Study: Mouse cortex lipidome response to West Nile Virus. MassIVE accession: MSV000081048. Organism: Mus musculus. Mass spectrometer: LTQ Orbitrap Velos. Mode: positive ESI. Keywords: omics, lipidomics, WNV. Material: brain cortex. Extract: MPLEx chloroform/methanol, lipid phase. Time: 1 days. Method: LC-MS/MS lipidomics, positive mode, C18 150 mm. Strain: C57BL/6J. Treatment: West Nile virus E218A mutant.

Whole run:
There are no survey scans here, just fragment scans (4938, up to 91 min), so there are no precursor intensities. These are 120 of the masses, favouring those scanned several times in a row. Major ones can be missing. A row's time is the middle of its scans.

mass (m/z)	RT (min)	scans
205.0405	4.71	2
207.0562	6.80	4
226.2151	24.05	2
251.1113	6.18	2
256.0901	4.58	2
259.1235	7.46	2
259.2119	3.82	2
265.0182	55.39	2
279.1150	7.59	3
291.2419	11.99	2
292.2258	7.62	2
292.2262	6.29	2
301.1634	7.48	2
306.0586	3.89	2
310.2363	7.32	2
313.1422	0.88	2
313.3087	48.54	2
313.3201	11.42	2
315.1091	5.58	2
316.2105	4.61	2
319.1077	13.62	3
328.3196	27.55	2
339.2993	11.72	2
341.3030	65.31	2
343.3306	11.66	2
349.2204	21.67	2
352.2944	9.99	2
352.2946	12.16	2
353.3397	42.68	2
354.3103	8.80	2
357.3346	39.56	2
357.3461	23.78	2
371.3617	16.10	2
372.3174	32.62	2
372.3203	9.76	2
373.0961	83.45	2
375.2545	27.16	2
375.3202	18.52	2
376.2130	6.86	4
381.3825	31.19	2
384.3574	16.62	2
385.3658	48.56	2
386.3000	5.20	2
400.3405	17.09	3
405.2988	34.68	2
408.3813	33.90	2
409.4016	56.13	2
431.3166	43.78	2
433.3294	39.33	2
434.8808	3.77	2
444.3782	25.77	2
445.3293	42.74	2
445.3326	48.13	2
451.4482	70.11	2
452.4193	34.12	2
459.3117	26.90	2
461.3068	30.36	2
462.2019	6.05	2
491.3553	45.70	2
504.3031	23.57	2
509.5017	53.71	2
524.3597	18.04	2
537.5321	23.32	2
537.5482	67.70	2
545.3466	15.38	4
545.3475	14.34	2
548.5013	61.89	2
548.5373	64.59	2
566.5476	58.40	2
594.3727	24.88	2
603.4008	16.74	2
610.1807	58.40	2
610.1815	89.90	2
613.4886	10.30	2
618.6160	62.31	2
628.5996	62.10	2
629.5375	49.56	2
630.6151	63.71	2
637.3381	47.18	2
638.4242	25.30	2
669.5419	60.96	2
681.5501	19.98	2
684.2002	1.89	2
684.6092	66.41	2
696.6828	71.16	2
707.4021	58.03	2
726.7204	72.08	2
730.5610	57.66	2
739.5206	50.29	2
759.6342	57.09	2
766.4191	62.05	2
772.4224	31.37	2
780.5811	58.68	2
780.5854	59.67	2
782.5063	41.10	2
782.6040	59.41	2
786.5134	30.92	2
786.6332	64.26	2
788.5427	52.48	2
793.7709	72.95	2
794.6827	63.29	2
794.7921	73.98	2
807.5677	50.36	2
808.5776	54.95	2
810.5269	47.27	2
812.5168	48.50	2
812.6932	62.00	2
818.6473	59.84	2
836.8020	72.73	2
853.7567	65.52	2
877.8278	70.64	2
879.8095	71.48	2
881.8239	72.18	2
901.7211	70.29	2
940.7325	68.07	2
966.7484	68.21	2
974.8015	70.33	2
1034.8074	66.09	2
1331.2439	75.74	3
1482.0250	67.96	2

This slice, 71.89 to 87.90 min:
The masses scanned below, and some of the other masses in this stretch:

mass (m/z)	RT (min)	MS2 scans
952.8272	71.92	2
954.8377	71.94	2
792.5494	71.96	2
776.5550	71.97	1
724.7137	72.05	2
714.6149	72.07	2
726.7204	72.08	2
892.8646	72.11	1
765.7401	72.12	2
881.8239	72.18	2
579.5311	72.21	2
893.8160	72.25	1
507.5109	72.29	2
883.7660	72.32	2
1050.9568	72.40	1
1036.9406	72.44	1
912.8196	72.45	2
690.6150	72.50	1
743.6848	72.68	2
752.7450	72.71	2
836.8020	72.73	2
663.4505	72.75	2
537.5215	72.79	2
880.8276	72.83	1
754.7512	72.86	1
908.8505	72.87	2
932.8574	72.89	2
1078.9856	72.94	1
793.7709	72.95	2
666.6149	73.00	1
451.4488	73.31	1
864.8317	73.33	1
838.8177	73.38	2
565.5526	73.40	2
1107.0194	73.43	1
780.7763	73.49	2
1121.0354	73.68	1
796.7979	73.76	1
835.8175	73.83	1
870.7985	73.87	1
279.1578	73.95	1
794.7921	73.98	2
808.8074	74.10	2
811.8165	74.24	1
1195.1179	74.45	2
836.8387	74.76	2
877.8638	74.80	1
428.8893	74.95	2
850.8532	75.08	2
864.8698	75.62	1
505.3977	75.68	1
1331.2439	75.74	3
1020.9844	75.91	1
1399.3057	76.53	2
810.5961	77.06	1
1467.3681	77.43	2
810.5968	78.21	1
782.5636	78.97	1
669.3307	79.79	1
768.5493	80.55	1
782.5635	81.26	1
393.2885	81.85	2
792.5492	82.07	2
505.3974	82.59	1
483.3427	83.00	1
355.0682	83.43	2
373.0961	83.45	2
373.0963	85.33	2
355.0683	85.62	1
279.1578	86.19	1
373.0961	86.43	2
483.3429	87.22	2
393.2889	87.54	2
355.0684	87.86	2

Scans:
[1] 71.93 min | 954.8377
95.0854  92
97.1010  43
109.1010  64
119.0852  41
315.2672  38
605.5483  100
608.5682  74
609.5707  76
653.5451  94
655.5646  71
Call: Composition C61H112NO6+; not identified further. (p = 1.00) Likely class: Glycerolipids.

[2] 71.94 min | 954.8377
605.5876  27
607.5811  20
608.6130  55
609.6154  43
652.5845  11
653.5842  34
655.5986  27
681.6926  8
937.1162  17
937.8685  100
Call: Tentative composition C61H110NO6+. (p = 0.85) Likely class: Glycerolipids. The selected precursor is its M+2 isotope peak.

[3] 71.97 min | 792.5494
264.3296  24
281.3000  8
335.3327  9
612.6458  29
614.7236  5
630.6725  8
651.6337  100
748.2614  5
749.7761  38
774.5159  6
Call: Composition C45H79NO8P+; not identified further. This scan alone may not settle the call.

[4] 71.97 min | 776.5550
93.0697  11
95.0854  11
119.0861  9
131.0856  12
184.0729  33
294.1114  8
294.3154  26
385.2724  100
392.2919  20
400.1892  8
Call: Composition C45H79NO7P+; not identified further. (p = 0.97) Likely class: Glycerophospholipids.

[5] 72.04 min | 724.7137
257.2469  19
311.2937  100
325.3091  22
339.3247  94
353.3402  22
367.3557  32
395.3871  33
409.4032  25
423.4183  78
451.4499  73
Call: [M+NH4]+ of C46H90O4; a weak lead is 2-hexadecanoyloxytetradecyl hexadecanoate, CCCCCCCCCCCCCCCC(=O)OCC(CCCCCCCCCCCC)OC(=O)CCCCCCCCCCCCCCC or something close to it. (p = 0.51)

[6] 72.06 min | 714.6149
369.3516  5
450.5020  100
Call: Tentative composition C49H80NO2+. (p = 0.72)

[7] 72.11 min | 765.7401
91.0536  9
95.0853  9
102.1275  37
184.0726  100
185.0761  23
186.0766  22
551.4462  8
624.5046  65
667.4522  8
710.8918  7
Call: Fragments with one fitting formula: 102.1275 C6H16N+, 95.0853 C7H11+, 91.0536 C7H7+. No confident formula. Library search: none.

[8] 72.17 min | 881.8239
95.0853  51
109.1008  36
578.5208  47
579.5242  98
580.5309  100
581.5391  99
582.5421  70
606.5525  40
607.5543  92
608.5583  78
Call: Fragments with one fitting formula: 109.1008 C8H13+, 95.0853 C7H11+. No confident formula. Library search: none.

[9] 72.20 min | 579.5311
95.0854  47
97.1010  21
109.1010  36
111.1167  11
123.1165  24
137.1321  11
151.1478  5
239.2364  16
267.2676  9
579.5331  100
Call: Tentative composition C37H71O4+.

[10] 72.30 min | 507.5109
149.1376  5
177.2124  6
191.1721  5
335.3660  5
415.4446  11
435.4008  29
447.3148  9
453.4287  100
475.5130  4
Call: Tentative composition C34H67O2+. This scan alone may not settle the call. Much of the strong signal is not assigned to this ion.

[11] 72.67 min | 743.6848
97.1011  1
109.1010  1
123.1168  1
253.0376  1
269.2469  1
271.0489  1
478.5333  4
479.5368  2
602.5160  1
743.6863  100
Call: Fragments with one fitting formula: 123.1168 C9H15+, 109.1010 C8H13+, 97.1011 C7H13+. No confident formula. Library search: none.

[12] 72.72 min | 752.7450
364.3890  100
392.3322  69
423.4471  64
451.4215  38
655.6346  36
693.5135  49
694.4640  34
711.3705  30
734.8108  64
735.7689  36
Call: Tentative composition C48H98NO4+.

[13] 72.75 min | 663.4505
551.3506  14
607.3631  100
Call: Composition C42H64O4P+; not identified further. This scan alone may not settle the call. Much of the strong signal is not assigned to this ion.

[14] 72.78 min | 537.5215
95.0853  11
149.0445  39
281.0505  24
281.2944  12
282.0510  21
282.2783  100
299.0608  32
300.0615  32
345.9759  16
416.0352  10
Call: Fragments with one fitting formula: 95.0853 C7H11+. No confident formula. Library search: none.

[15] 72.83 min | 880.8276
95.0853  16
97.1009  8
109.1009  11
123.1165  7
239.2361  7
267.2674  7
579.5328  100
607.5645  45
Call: [M+NH4]+ of TG 52:0, C55H106O6 (rule-based lipid annotation). Only the total of carbons and double bonds is known.

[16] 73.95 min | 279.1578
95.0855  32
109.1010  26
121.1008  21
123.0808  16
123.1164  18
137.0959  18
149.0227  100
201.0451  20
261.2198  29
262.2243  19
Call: C16H23O4+; most likely C16H22O4 as [M+H]+. No structure assigned. (p = 0.93) Likely class: Benzene and substituted derivatives.

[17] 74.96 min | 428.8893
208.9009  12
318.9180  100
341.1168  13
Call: Composition C9H16Cl6O4P+; not identified further. This scan alone may not settle the call. Much of the strong signal is not assigned to this ion.

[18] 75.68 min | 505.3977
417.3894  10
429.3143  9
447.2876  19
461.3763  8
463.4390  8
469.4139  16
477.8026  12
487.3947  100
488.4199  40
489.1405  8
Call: Tentative composition C30H53N2O4+. Much of the strong signal is not assigned to this ion.

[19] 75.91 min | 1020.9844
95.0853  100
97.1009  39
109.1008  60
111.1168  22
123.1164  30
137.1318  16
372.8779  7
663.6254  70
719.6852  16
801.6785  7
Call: Lipid: TG 62:0 (C65H126O6, [M+NH4]+).

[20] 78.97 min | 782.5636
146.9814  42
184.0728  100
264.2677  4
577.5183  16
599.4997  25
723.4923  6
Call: Composition C42H82NNaO8P+; not identified further. (p = 0.97) Likely class: Glycerophospholipids.

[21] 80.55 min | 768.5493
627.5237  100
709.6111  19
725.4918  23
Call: Composition C43H79NO8P+; not identified further. (p = 0.91) Likely class: Glycerophospholipids.

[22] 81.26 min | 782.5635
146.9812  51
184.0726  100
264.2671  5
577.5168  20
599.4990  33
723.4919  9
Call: Composition C42H82NNaO8P+; not identified further. (p = 0.97) Likely class: Glycerophospholipids.

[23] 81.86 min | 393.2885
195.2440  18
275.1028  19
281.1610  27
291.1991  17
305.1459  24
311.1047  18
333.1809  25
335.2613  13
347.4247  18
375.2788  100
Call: Losses from the precursor: H2O to 375.2788. Tentative composition C26H37N2O+.

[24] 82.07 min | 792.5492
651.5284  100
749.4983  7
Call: Fragments are those of a phosphatidylethanolamine. Mass fits PE 40:6, C45H78NO8P, as [M+H]+.

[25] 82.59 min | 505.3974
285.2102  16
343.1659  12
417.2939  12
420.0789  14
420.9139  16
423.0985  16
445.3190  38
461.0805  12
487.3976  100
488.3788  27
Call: Tentative composition C30H53N2O4+. This scan alone may not settle the call.

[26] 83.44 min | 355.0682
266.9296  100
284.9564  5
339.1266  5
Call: Likely siloxane background ion. This scan alone may not settle the call. (p = 0.93)

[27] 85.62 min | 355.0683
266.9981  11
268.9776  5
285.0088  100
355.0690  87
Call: Likely siloxane background ion. (p = 0.95)

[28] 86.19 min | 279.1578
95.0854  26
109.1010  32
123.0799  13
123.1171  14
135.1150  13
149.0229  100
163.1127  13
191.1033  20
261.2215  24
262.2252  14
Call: C16H23O4+; most likely C16H22O4 as [M+H]+. No structure assigned. (p = 0.93) Likely class: Benzene and substituted derivatives.

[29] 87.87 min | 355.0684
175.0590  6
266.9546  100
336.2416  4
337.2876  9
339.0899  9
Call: Likely siloxane background ion. This scan alone may not settle the call. (p = 0.93)

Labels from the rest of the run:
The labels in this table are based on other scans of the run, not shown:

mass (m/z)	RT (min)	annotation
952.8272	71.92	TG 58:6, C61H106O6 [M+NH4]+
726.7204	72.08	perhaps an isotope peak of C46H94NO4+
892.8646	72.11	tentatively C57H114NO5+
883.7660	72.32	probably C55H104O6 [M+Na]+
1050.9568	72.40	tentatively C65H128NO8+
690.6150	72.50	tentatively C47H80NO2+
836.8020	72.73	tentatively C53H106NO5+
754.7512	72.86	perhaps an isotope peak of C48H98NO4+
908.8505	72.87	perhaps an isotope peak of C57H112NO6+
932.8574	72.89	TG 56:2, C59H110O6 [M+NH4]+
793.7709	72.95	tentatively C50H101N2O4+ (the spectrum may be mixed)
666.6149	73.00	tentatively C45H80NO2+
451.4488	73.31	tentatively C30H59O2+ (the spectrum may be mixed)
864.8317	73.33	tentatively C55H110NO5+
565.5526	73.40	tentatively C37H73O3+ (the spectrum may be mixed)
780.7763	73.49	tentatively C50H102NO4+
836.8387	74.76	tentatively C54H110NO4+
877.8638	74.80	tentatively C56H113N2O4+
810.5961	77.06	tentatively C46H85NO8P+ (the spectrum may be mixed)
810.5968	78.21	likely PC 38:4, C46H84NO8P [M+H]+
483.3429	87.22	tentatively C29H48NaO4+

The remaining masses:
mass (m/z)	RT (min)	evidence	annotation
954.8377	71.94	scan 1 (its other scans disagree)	C61H112NO6+
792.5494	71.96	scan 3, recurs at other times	probably C45H79NO8P+ (perhaps background, or a peak's tail)
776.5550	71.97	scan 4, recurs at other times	C45H79NO7P+ (perhaps background, or a peak's tail)
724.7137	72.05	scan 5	tentatively 2-hexadecanoyloxytetradecyl hexadecanoate or an isomer, C46H90O4 [M+NH4]+
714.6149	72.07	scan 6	tentatively C49H80NO2+
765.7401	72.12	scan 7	unlabelled
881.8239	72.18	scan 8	unlabelled
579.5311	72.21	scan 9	tentatively C37H71O4+
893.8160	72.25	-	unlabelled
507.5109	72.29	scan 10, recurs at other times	tentatively C34H67O2+ (the spectrum may be mixed) (perhaps background, or a peak's tail)
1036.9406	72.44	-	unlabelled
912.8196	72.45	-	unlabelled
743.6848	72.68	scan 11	unlabelled
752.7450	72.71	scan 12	tentatively C48H98NO4+
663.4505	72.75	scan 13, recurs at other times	probably C42H64O4P+ (the spectrum may be mixed) (perhaps background, or a peak's tail)
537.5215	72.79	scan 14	unlabelled
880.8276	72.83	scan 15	TG 52:0, C55H106O6 [M+NH4]+
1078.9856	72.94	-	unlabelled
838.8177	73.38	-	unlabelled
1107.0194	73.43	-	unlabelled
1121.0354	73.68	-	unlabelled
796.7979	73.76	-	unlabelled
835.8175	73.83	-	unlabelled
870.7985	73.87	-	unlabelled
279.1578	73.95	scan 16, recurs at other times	probably C16H22O4 [M+H]+ (perhaps background, or a peak's tail)
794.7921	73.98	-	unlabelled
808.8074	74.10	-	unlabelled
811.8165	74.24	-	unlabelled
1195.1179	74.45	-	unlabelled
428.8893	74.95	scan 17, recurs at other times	probably C9H16Cl6O4P+ (the spectrum may be mixed) (perhaps background, or a peak's tail)
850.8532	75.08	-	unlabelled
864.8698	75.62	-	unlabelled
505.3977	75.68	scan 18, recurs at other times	tentatively C30H53N2O4+ (the spectrum may be mixed) (perhaps background, or a peak's tail)
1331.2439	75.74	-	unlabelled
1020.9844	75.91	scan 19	TG 62:0, C65H126O6 [M+NH4]+
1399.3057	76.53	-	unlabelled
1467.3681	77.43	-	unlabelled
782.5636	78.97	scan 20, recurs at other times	C42H82NNaO8P+ (perhaps background, or a peak's tail)
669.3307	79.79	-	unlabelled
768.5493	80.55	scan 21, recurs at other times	C43H79NO8P+ (perhaps background, or a peak's tail)
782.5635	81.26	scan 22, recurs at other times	C42H82NNaO8P+ (perhaps background, or a peak's tail)
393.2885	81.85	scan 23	tentatively C26H37N2O+
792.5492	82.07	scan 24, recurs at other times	PE 40:6, C45H78NO8P [M+H]+ (perhaps background, or a peak's tail)
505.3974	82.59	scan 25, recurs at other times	tentatively C30H53N2O4+ (perhaps background, or a peak's tail)
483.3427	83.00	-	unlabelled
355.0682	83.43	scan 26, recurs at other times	probably a siloxane background ion (perhaps background, or a peak's tail)
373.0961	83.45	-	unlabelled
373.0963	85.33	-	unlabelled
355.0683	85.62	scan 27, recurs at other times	probably a siloxane background ion (perhaps background, or a peak's tail)
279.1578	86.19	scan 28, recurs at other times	probably C16H22O4 [M+H]+ (perhaps background, or a peak's tail)
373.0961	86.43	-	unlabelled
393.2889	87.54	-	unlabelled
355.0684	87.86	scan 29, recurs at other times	probably a siloxane background ion (perhaps background, or a peak's tail)